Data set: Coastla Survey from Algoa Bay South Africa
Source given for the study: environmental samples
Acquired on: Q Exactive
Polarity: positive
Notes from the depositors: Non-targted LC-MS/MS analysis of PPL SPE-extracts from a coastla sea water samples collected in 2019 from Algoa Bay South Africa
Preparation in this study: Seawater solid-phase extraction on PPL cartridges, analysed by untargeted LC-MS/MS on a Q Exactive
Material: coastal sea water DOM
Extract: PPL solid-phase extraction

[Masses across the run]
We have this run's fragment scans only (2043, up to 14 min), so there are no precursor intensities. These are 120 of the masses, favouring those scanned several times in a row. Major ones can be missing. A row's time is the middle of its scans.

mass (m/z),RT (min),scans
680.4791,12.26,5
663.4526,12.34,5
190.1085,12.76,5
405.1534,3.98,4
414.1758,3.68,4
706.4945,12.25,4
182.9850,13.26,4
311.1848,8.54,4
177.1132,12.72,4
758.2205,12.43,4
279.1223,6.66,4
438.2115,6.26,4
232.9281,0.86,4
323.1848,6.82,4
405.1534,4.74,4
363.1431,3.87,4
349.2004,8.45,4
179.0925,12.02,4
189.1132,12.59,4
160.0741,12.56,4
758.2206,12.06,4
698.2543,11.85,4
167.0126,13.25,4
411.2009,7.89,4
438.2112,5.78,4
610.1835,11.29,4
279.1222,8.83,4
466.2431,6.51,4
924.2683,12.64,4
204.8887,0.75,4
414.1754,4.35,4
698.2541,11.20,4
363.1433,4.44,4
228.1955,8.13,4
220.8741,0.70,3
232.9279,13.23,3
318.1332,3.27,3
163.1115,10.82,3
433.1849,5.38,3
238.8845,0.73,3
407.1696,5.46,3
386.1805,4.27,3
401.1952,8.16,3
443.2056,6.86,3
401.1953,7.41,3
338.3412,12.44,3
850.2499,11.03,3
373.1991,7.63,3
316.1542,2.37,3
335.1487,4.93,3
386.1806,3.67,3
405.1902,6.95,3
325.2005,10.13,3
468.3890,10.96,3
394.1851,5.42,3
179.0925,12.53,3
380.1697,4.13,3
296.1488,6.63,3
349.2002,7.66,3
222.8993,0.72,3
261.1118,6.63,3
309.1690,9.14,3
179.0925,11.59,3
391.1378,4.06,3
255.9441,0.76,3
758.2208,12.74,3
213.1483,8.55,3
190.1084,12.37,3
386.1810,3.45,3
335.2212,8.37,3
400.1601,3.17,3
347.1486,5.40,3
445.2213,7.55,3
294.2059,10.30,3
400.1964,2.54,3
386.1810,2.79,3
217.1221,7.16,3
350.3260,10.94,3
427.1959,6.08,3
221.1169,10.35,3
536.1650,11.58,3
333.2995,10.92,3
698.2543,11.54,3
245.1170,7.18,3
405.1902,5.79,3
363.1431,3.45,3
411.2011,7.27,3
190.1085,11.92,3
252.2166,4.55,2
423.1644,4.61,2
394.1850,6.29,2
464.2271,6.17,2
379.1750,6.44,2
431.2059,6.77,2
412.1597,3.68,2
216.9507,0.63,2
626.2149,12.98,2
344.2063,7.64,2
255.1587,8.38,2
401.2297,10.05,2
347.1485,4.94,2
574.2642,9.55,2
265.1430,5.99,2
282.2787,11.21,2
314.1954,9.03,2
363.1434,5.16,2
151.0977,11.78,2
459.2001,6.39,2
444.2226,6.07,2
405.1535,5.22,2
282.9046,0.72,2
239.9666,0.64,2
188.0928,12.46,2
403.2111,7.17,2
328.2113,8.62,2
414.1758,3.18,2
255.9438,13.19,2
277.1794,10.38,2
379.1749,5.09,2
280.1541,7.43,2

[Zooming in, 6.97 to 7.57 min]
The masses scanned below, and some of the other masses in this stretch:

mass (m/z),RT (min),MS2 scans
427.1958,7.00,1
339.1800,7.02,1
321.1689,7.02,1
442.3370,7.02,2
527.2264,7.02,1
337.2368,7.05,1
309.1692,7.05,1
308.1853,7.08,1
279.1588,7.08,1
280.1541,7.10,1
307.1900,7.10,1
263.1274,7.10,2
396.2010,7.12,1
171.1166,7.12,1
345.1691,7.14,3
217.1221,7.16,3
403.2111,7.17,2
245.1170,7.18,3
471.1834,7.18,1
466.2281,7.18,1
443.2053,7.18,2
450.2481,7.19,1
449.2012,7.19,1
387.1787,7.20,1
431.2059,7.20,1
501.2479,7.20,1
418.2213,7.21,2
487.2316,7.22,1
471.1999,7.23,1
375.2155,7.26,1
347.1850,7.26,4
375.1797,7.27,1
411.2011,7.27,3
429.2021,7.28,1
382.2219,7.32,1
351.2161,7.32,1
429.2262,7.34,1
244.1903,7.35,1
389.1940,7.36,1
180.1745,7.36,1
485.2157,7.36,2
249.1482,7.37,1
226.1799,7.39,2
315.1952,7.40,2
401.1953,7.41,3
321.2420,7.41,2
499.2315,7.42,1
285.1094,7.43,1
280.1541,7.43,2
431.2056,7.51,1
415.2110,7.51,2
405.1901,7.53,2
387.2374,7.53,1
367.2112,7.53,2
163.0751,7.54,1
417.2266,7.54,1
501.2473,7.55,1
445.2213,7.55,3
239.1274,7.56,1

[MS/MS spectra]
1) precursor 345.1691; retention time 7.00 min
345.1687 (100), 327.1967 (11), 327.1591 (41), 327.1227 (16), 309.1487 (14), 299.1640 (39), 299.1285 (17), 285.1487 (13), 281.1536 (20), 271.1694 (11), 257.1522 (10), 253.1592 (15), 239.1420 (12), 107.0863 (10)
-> Ion formula C20H25O5+; adduct and structure open. Estimated probability 1.00.
Annotated peaks: m/z 345.1687 precursor | m/z 327.1591 C20H23O4+ (H2O lost) | m/z 309.1487 C20H21O3+ (2 H2O lost) | m/z 299.1640 C19H23O3+ (CH2O2 lost) | m/z 299.1285 C18H19O4+ (C2H6O lost) | m/z 285.1487 C18H21O3+ (C2H4O2 lost) | m/z 281.1536 C19H21O2+ (CH2O2 + H2O lost) | m/z 271.1694 C18H23O2+ (C2H2O3 lost) | m/z 253.1592 C18H21O+ (C2H4O4 lost) | m/z 107.0863 C8H11+

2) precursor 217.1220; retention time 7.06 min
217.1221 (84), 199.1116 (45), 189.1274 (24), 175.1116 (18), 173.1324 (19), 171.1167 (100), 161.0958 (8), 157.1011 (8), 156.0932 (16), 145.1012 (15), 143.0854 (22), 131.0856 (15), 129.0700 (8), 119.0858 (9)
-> Ion formula C14H17O2+; adduct and structure open. Estimated probability 1.00.
Annotated peaks: m/z 217.1221 precursor | m/z 199.1116 C14H15O+ (H2O lost) | m/z 189.1274 C13H17O+ (CO lost) | m/z 175.1116 C12H15O+ (C2H2O lost) | m/z 173.1324 C13H17+ (CO2 lost) | m/z 171.1167 C13H15+ (CH2O2 lost) | m/z 161.0958 C11H13O+ (C3H4O lost) | m/z 157.1011 C12H13+ (C2H4O2 lost) | m/z 156.0932 C12H12+• | m/z 143.0854 C11H11+ (C3H6O2 lost) | m/z 131.0856 C10H11+ (C4H6O2 lost) | m/z 129.0700 C10H9+ (C4H8O2 lost) | m/z 119.0858 C9H11+ (C5H6O2 lost)

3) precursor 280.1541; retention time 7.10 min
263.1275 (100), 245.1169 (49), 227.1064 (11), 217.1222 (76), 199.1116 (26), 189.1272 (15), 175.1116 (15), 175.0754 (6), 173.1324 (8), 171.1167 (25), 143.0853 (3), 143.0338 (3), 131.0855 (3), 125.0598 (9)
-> Ion C15H22NO4+, likely [M+NH4]+ of C15H18O4; structure open. Estimated probability 0.98. Likely class: Prenol lipids.
Annotated peaks: m/z 263.1275 C15H19O4+ (NH3 lost) | m/z 245.1169 C15H17O3+ (H2O + NH3 lost) | m/z 227.1064 C15H15O2+ (2 H2O + NH3 lost) | m/z 217.1222 C14H17O2+ (CH5NO2 lost) | m/z 199.1116 C14H15O+ | m/z 189.1272 C13H17O+ (C2H5NO3 lost) | m/z 175.1116 C12H15O+ (C3H7NO3 lost) | m/z 175.0754 C11H11O2+ (C4H11NO2 lost) | m/z 173.1324 C13H17+ (C2H5NO4 lost) | m/z 171.1167 C13H15+ (C2H7NO4 lost) | m/z 125.0598 C7H9O2+ (C8H13NO2 lost)

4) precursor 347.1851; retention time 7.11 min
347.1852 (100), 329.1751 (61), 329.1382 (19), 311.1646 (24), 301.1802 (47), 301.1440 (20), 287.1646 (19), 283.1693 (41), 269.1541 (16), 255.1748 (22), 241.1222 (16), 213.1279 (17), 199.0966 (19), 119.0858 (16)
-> Ion formula C20H27O5+; adduct and structure open. Estimated probability 1.00.
Annotated peaks: m/z 347.1852 precursor | m/z 329.1751 C20H25O4+ (H2O lost) | m/z 311.1646 C20H23O3+ (2 H2O lost) | m/z 301.1802 C19H25O3+ (CH2O2 lost) | m/z 301.1440 C18H21O4+ (C2H6O lost) | m/z 287.1646 C18H23O3+ (C2H4O2 lost) | m/z 283.1693 C19H23O2+ (CH2O2 + H2O lost) | m/z 269.1541 C18H21O2+ (C2H6O3 lost) | m/z 255.1748 C18H23O+ (C2H4O4 lost) | m/z 241.1222 C16H17O2+ (C4H10O3 lost) | m/z 213.1279 C15H17O+ (C5H10O4 lost) | m/z 199.0966 C10H15O4+ (C10H12O lost) | m/z 119.0858 C9H11+

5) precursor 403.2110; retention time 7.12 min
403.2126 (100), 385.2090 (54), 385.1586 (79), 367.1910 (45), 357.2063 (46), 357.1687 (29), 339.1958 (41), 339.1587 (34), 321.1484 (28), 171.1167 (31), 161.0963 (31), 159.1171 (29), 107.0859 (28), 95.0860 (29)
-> Ion formula C23H31O6+; adduct and structure open. Estimated probability 1.00.
Annotated peaks: m/z 403.2126 precursor | m/z 367.1910 C23H27O4+ (2 H2O lost) | m/z 357.2063 C22H29O4+ (CH2O2 lost) | m/z 339.1958 C22H27O3+ (CH2O2 + H2O lost) | m/z 321.1484 C21H21O3+ | m/z 171.1167 C13H15+ | m/z 161.0963 C11H13O+ | m/z 159.1171 C12H15+ | m/z 107.0859 C8H11+ | m/z 95.0860 C7H11+

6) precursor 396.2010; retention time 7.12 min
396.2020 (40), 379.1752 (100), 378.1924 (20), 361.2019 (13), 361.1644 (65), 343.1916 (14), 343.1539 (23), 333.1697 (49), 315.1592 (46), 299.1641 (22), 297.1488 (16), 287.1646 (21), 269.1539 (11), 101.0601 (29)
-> Ion formula C20H30NO7+; adduct and structure open. Estimated probability 1.00.
Annotated peaks: m/z 396.2020 precursor | m/z 379.1752 C20H27O7+ (NH3 lost) | m/z 378.1924 C20H28NO6+ (H2O lost) | m/z 361.1644 C20H25O6+ (H2O + NH3 lost) | m/z 343.1539 C20H23O5+ (2 H2O + NH3 lost) | m/z 333.1697 C19H25O5+ (CH5NO2 lost) | m/z 315.1592 C19H23O4+ | m/z 299.1641 C19H23O3+ | m/z 297.1488 C19H21O3+ | m/z 287.1646 C18H23O3+ (C2H7NO4 lost) | m/z 269.1539 C18H21O2+ | m/z 101.0601 C5H9O2+

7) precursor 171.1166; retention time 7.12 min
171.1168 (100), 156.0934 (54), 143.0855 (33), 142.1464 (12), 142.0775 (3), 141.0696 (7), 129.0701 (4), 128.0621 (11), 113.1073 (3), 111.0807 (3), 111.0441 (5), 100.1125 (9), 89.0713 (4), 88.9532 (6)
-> Ion formula C13H15+; adduct and structure open. Estimated probability 0.99.
Annotated peaks: m/z 171.1168 precursor | m/z 156.0934 C12H12+• | m/z 143.0855 C11H11+ (C2H4 lost) | m/z 141.0696 C11H9+ (C2H6 lost) | m/z 129.0701 C10H9+ (C3H6 lost) | m/z 128.0621 C10H8+•

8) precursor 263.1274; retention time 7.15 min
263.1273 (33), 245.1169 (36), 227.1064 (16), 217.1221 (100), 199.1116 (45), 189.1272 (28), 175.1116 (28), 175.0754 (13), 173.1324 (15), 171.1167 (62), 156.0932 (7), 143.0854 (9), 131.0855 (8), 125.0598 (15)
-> Elutes with scan 3, and together they fit one molecule, C15H18O4, as [M+NH4]+ there and [M+H]+ here. So this ion is probably C15H19O4+.
Annotated peaks: m/z 263.1273 precursor | m/z 245.1169 C15H17O3+ (H2O lost) | m/z 227.1064 C15H15O2+ (2 H2O lost) | m/z 217.1221 C14H17O2+ (CH2O2 lost) | m/z 199.1116 C14H15O+ (CH2O2 + H2O lost) | m/z 189.1272 C13H17O+ (C2H2O3 lost) | m/z 175.1116 C12H15O+ (C3H4O3 lost) | m/z 175.0754 C11H11O2+ (C4H8O2 lost) | m/z 173.1324 C13H17+ (C2H2O4 lost) | m/z 171.1167 C13H15+ (C2H4O4 lost) | m/z 143.0854 C11H11+ (C4H8O4 lost) | m/z 131.0855 C10H11+ (C5H8O4 lost) | m/z 125.0598 C7H9O2+ (C8H10O2 lost)

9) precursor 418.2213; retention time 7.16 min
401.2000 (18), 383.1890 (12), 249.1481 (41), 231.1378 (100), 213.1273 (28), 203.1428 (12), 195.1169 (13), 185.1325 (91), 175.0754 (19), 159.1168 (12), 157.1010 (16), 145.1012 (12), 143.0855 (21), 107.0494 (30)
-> Ion C23H32NO6+, likely [M+NH4]+ of C23H28O6; structure open. Estimated probability 0.95. Likely class: Prenol lipids.
Annotated peaks: m/z 231.1378 C15H19O2+ (C8H13NO4 lost) | m/z 213.1273 C15H17O+ | m/z 203.1428 C14H19O+ | m/z 195.1169 C15H15+ | m/z 185.1325 C14H17+ | m/z 175.0754 C11H11O2+ | m/z 159.1168 C12H15+ | m/z 157.1010 C12H13+ | m/z 143.0855 C11H11+ | m/z 107.0494 C7H7O+

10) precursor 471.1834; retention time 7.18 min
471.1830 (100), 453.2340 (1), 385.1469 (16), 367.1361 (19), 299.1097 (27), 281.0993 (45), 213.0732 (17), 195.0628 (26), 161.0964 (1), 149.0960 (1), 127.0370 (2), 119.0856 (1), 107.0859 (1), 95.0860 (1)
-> Likely CC(O)CC(=O)OC(C)CC(=O)OC(C)CC(=O)OC(C)CC(=O)OC(C)CC(=O)O (C20H32O11, [M+Na]+). Estimated probability 0.77. Likely class: Carboxylic acids and derivatives.
Chance of each structure for C20H32O11 [M+Na]+: CC(O)CC(=O)OC(C)CC(=O)OC(C)CC(=O)OC(C)CC(=O)OC(C)CC(=O)O, p=0.77 | something else, p=0.23
Annotated peaks: m/z 471.1830 precursor | m/z 385.1469 C16H26NaO9+ (C4H6O2 lost) | m/z 367.1361 C16H24NaO8+ (C4H8O3 lost) | m/z 281.0993 C12H18NaO6+ (C8H14O5 lost) | m/z 213.0732 C8H14NaO5+ | m/z 195.0628 C8H12NaO4+

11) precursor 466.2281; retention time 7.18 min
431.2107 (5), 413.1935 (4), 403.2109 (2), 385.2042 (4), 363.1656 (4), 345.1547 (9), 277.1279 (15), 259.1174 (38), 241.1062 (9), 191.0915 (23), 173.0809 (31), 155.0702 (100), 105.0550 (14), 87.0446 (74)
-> Elutes with scan 10, and the two masses fit one molecule, C20H32O11, as [M+Na]+ there and [M+NH4]+ here. Likely CC(O)CC(=O)OC(C)CC(=O)OC(C)CC(=O)OC(C)CC(=O)OC(C)CC(=O)O (C20H32O11, [M+NH4]+). Estimated probability 0.73. Likely class: Carboxylic acids and derivatives.
Chance of each structure for C20H32O11 [M+NH4]+: CC(O)CC(=O)OC(C)CC(=O)OC(C)CC(=O)OC(C)CC(=O)OC(C)CC(=O)O, p=0.73 | something else, p=0.27
Annotated peaks: m/z 363.1656 C16H27O9+ (C4H9NO2 lost) | m/z 345.1547 C16H25O8+ (C4H11NO3 lost) | m/z 277.1279 C12H21O7+ (C8H15NO4 lost) | m/z 259.1174 C12H19O6+ | m/z 191.0915 C8H15O5+ | m/z 173.0809 C8H13O4+ | m/z 155.0702 C8H11O3+ | m/z 105.0550 C4H9O3+ | m/z 87.0446 C4H7O2+

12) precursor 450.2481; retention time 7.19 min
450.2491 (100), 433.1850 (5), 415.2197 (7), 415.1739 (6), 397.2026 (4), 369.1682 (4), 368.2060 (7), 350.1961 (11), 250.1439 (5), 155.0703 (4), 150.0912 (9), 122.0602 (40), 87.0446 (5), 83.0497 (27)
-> Tentative formulas, best first: C24H36NO7+ 0.64. Top candidate: [M+NH4]+ of C24H32O7. If C24H36NO7+: fragment formulas: 397.2026 C24H29O5+, 350.1961 C19H28NO5+, 250.1439 C14H20NO3+, 155.0703 C8H11O3+, 150.0912 C9H12NO+, 87.0446 C4H7O2+, 83.0497 C5H7O+.

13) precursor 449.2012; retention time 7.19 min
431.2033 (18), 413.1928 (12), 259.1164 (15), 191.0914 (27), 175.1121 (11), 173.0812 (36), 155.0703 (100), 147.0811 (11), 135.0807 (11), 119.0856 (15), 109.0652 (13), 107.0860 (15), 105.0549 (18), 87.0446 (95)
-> Comes out with scan 10, and together they fit one molecule, C20H32O11, as [M+Na]+ there and [M+H]+ here. Tentatively CC(O)CC(=O)OC(C)CC(=O)OC(C)CC(=O)OC(C)CC(=O)OC(C)CC(=O)O or a related isomer (C20H32O11, [M+H]+). Estimated probability 0.51. Likely class: Carboxylic acids and derivatives.
Chance of each structure for C20H32O11 [M+H]+: CC(O)CC(=O)OC(C)CC(=O)OC(C)CC(=O)OC(C)CC(=O)OC(C)CC(=O)O, p=0.31 | something else, p=0.69
Annotated peaks: m/z 191.0914 C8H15O5+ | m/z 175.1121 C12H15O+ | m/z 173.0812 C8H13O4+ | m/z 155.0703 C8H11O3+ | m/z 147.0811 C10H11O+ | m/z 119.0856 C9H11+ | m/z 109.0652 C7H9O+ | m/z 107.0860 C8H11+ | m/z 105.0549 C4H9O3+ | m/z 87.0446 C4H7O2+

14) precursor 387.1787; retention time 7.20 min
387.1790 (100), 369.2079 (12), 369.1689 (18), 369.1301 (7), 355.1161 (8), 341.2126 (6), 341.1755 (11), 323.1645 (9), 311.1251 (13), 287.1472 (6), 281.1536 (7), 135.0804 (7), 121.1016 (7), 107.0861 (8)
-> Ion formula C22H27O6+; adduct and structure open. This scan alone may not settle the call. Estimated probability 0.92.
Annotated peaks: m/z 387.1790 precursor | m/z 341.1755 C21H25O4+ (CH2O2 lost) | m/z 323.1645 C21H23O3+ (CH2O2 + H2O lost) | m/z 281.1536 C19H21O2+ (C3H6O4 lost) | m/z 121.1016 C9H13+ | m/z 107.0861 C8H11+

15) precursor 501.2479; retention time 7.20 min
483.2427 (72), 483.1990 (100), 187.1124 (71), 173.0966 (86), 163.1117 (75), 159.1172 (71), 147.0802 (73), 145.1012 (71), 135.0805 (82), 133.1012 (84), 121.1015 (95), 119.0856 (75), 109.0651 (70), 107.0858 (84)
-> Ion formula C28H37O8+; adduct and structure open. Estimated probability 1.00.
Annotated peaks: m/z 187.1124 C13H15O+ | m/z 173.0966 C12H13O+ | m/z 163.1117 C11H15O+ | m/z 159.1172 C12H15+ | m/z 147.0802 C10H11O+ | m/z 121.1015 C9H13+ | m/z 119.0856 C9H11+ | m/z 109.0651 C7H9O+ | m/z 107.0858 C8H11+

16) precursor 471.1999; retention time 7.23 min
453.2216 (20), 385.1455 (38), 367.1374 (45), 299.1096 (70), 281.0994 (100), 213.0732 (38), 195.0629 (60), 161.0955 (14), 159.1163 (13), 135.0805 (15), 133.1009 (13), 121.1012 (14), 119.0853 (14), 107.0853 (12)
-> Low-mass fragments fit 121.1012 C9H13+, 119.0853 C9H11+, 107.0853 C8H11+.

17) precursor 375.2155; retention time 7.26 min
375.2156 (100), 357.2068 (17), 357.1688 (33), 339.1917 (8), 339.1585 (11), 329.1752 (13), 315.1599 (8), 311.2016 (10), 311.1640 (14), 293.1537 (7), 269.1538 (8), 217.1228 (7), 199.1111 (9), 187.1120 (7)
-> Neutral losses: H2O to 357.2068, C2H6O to 329.1752, CH2O2 + H2O to 311.2016.

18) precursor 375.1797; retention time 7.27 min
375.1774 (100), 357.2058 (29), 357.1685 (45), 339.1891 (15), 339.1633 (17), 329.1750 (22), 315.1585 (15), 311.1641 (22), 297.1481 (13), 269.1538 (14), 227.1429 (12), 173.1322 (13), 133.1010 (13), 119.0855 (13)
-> Neutral losses: CH2O2 to 329.1750, CH2O2 + H2O to 311.1641. Low-mass fragments fit 119.0855 C9H11+.

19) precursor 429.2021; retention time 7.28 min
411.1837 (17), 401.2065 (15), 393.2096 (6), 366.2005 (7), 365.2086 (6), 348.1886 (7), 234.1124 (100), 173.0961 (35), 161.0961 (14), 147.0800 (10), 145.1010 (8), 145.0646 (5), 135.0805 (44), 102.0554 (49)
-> Ion C23H29N2O6+, likely [M+H]+ of C23H28N2O6; structure open. Estimated probability 0.80.
Chance of each structure for C23H28N2O6 [M+H]+: CC(C)(c1ccc(OCC(O)CNC=O)cc1)c1ccc(OCC2CNC(=O)O2)cc1 (in silico), p=0.15 | something else, p=0.85
Annotated peaks: m/z 234.1124 C13H16NO3+ (C10H13NO3 lost) | m/z 173.0961 C12H13O+ | m/z 161.0961 C11H13O+ | m/z 147.0800 C10H11O+ | m/z 145.0646 C10H9O+ | m/z 102.0554 C4H8NO2+

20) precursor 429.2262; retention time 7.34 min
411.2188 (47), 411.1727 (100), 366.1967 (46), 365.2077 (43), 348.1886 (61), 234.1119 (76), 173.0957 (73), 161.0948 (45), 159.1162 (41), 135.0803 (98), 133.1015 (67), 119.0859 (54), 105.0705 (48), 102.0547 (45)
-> Tentative composition C25H33O6+.

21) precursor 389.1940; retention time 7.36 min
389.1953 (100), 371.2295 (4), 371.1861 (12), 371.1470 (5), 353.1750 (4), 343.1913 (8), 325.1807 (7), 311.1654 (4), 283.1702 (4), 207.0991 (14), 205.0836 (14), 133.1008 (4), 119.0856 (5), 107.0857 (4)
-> Ion C22H29O6+, likely [M+H]+ of C22H28O6; structure open. This scan alone may not settle the call. Estimated probability 0.77.
Chance of each structure for C22H28O6 [M+H]+: Quassin, COC1=CC(C)C2CC3OC(=O)CC4C(C)=C(OC)C(=O)C(C2(C)C1=O)C34C, p=0.14 | COC1=CC(C)C2CC3OC(=O)C=C4C(C)C5OCOC5C(C43C)C2(C)C1=O, p=0.05 | CC(C)C1(C)CC2OC23C2(C)CCC4=C(COC4=O)C2CC2OC23C1(O)C=O, p=0.03 | something else, p=0.78
Annotated peaks: m/z 389.1953 precursor | m/z 371.1861 C22H27O5+ (H2O lost) | m/z 353.1750 C22H25O4+ (2 H2O lost) | m/z 343.1913 C21H27O4+ (CH2O2 lost) | m/z 325.1807 C21H25O3+ (CH2O2 + H2O lost) | m/z 311.1654 C20H23O3+ (C2H6O3 lost) | m/z 283.1702 C19H23O2+ (C3H6O4 lost) | m/z 119.0856 C9H11+ | m/z 107.0857 C8H11+

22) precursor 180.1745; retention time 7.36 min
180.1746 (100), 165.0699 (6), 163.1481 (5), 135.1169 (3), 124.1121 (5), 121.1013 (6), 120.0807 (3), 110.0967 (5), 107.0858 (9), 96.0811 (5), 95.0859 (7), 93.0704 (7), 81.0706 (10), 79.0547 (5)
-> Ion formula C12H22N+; adduct and structure open. Possibly formed in the source. Estimated probability 1.00.
Annotated peaks: m/z 180.1746 precursor | m/z 163.1481 C12H19+ (NH3 lost) | m/z 135.1169 C10H15+ (C2H7N lost) | m/z 124.1121 C8H14N+ (C4H8 lost) | m/z 121.1013 C9H13+ (C3H9N lost) | m/z 110.0967 C7H12N+ (C5H10 lost) | m/z 107.0858 C8H11+ (C4H11N lost) | m/z 96.0811 C6H10N+ (C6H12 lost) | m/z 95.0859 C7H11+ (C5H11N lost) | m/z 93.0704 C7H9+ (C5H13N lost) | m/z 81.0706 C6H9+ (C6H13N lost) | m/z 79.0547 C6H7+ (C6H15N lost)

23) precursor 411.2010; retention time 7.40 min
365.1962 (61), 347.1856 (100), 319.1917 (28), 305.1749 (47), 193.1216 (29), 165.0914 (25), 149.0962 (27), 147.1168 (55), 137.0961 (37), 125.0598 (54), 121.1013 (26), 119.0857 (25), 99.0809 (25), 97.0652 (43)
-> Tentative composition C21H31O8+. Estimated probability 0.82.
Annotated peaks: m/z 365.1962 C20H29O6+ (CH2O2 lost) | m/z 347.1856 C20H27O5+ (CH2O2 + H2O lost) | m/z 319.1917 C19H27O4+ (C2H4O4 lost) | m/z 305.1749 C18H25O4+ (C3H6O4 lost) | m/z 165.0914 C10H13O2+ | m/z 149.0962 C10H13O+ | m/z 147.1168 C11H15+ | m/z 137.0961 C9H13O+ | m/z 125.0598 C7H9O2+ | m/z 121.1013 C9H13+ | m/z 119.0857 C9H11+ | m/z 99.0809 C6H11O+ | m/z 97.0652 C6H9O+

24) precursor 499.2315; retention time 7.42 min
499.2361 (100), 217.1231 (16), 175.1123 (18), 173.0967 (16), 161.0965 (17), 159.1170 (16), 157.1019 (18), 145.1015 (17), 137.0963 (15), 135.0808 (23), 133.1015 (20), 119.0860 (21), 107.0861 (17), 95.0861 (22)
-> Tentative composition C28H35O8+. Estimated probability 0.63.
Annotated peaks: m/z 499.2361 precursor | m/z 217.1231 C14H17O2+ | m/z 175.1123 C12H15O+ | m/z 173.0967 C12H13O+ | m/z 161.0965 C11H13O+ | m/z 159.1170 C12H15+ | m/z 157.1019 C12H13+ | m/z 137.0963 C9H13O+ | m/z 119.0860 C9H11+ | m/z 107.0861 C8H11+ | m/z 95.0861 C7H11+

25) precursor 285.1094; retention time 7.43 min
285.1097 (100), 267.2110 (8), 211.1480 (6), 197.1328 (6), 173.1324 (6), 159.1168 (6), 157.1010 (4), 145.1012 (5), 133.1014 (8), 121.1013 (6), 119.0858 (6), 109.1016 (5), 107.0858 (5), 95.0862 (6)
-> Low-mass fragments fit 173.1324 C13H17+, 159.1168 C12H15+, 121.1013 C9H13+, 119.0858 C9H11+, 109.1016 C8H13+, 107.0858 C8H11+, 95.0862 C7H11+.

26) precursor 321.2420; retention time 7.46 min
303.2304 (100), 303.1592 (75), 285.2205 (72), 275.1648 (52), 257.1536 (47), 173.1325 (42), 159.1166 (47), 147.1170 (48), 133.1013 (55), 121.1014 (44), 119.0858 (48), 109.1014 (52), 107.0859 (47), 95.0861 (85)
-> Ion formula C20H33O3+; adduct and structure open. Estimated probability 1.00.
Annotated peaks: m/z 173.1325 C13H17+ (C7H16O3 lost) | m/z 159.1166 C12H15+ (C8H18O3 lost) | m/z 147.1170 C11H15+ (C9H18O3 lost) | m/z 121.1014 C9H13+ | m/z 119.0858 C9H11+ | m/z 109.1014 C8H13+ | m/z 107.0859 C8H11+ | m/z 95.0861 C7H11+

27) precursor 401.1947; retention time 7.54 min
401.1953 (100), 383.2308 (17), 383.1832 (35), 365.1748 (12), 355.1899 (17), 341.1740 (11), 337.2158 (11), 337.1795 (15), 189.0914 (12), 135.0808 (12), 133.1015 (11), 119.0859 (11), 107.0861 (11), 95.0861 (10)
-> Ion C23H29O6+, likely [M+H]+ of C23H28O6; structure open. Estimated probability 0.78.
Chance of each structure for C23H28O6 [M+H]+: CC12CCC(=O)C=C1CC(C(=O)O)C1C3CCC4(CCC(=O)O4)C3(C)CC3OC312, p=0.32 | CC12CC3OC34C(C3CC5(CC(=O)CCC54C)OC3=O)C1CCC21CCC(=O)O1, p=0.06 | CC12CCC(=O)C=C1CC(C(=O)O)C1C2C(=O)CC2(C)C1CCC21CCC(=O)O1, p=0.05 | CC12CCC(=O)C=C1C(O)C1C(=O)OC23CCC2(C)C(CCC24CCC(=O)O4)C13, p=0.04 | something else, p=0.53
Annotated peaks: m/z 401.1953 precursor | m/z 365.1748 C23H25O4+ (2 H2O lost) | m/z 337.1795 C22H25O3+ (CH2O2 + H2O lost) | m/z 189.0914 C12H13O2+ | m/z 119.0859 C9H11+ | m/z 107.0861 C8H11+ | m/z 95.0861 C7H11+

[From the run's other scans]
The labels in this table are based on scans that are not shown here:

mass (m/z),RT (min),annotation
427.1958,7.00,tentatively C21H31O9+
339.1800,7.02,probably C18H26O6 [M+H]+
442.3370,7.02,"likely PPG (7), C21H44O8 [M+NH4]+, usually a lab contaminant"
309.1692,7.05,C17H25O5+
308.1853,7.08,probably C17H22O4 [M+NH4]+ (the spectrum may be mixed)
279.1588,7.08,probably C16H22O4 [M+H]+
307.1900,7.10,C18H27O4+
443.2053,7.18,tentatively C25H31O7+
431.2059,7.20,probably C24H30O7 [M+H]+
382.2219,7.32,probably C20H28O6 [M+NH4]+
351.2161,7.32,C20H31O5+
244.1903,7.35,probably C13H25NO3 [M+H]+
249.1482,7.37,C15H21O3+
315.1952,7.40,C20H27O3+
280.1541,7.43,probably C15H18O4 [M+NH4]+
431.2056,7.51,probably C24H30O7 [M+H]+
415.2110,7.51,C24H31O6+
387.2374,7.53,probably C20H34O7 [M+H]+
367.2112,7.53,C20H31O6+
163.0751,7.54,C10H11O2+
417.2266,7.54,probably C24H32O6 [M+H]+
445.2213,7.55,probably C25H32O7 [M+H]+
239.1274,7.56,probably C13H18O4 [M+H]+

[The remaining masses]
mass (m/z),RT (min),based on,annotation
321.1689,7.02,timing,probably [M+H-H2O]+ of the molecule that gives 339.1800 (C18H26O6)
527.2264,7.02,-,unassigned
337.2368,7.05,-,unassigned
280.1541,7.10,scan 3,probably C15H18O4 [M+NH4]+
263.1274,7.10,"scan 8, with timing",probably [M+H]+ of the molecule that gives 280.1541 (C15H18O4)
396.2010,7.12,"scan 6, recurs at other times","C20H30NO7+ (perhaps background, or a peak's tail)"
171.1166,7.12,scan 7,C13H15+
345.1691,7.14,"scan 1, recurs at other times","C20H25O5+ (perhaps background, or a peak's tail)"
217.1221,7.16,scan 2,C14H17O2+
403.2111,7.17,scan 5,C23H31O6+
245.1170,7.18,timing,probably [M+H-H2O]+ of the molecule that gives 280.1541 (C15H18O4)
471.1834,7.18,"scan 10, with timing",probably [M+Na]+ of the molecule that gives 466.2281 (C20H32O11)
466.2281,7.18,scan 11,"likely CC(O)CC(=O)OC(C)CC(=O)OC(C)CC(=O)OC(C)CC(=O)OC(C)CC(=O)O, C20H32O11 [M+NH4]+"
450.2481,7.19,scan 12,unassigned
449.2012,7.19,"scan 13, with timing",probably [M+H]+ of the molecule that gives 466.2281 (C20H32O11)
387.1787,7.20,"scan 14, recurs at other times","probably C22H27O6+ (perhaps background, or a peak's tail)"
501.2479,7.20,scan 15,C28H37O8+
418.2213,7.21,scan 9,probably C23H28O6 [M+NH4]+
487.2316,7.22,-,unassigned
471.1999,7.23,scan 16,unassigned
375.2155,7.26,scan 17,unassigned
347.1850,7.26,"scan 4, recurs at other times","C20H27O5+ (perhaps background, or a peak's tail)"
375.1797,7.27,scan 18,unassigned
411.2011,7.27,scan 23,tentatively C21H31O8+
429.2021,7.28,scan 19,probably C23H28N2O6 [M+H]+
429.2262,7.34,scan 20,tentatively C25H33O6+
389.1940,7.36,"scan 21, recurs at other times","probably C22H28O6 [M+H]+ (perhaps background, or a peak's tail)"
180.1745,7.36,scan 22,C12H22N+
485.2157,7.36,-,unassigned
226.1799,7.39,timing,probably [M+H-H2O]+ of the molecule that gives 244.1903 (C13H25NO3)
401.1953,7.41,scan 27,probably C23H28O6 [M+H]+
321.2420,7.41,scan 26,C20H33O3+
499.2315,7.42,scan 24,tentatively C28H35O8+
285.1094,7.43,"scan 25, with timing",probably [M+Na]+ of the molecule that gives 280.1541 (C15H18O4)
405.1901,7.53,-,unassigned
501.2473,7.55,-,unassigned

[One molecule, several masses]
- At 7.02 min, 2 masses probably come from one molecule, C18H26O6: 339.1800 [M+H]+ and 321.1689 [M+H-H2O]+.
- At 7.10 min, 3 masses probably come from one molecule, C15H18O4: 280.1541 [M+NH4]+, 263.1274 [M+H]+ and 245.1170 [M+H-H2O]+.
- At 7.18 min, 3 masses probably come from one molecule, likely CC(O)CC(=O)OC(C)CC(=O)OC(C)CC(=O)OC(C)CC(=O)OC(C)CC(=O)O (C20H32O11): 466.2281 [M+NH4]+, 449.2012 [M+H]+ and 471.1834 [M+Na]+.
- At 7.35 min, 2 masses probably come from one molecule, C13H25NO3: 244.1903 [M+H]+ and 226.1799 [M+H-H2O]+.
- At 7.43 min, 2 masses probably come from one molecule, C15H18O4: 280.1541 [M+NH4]+ and 285.1094 [M+Na]+.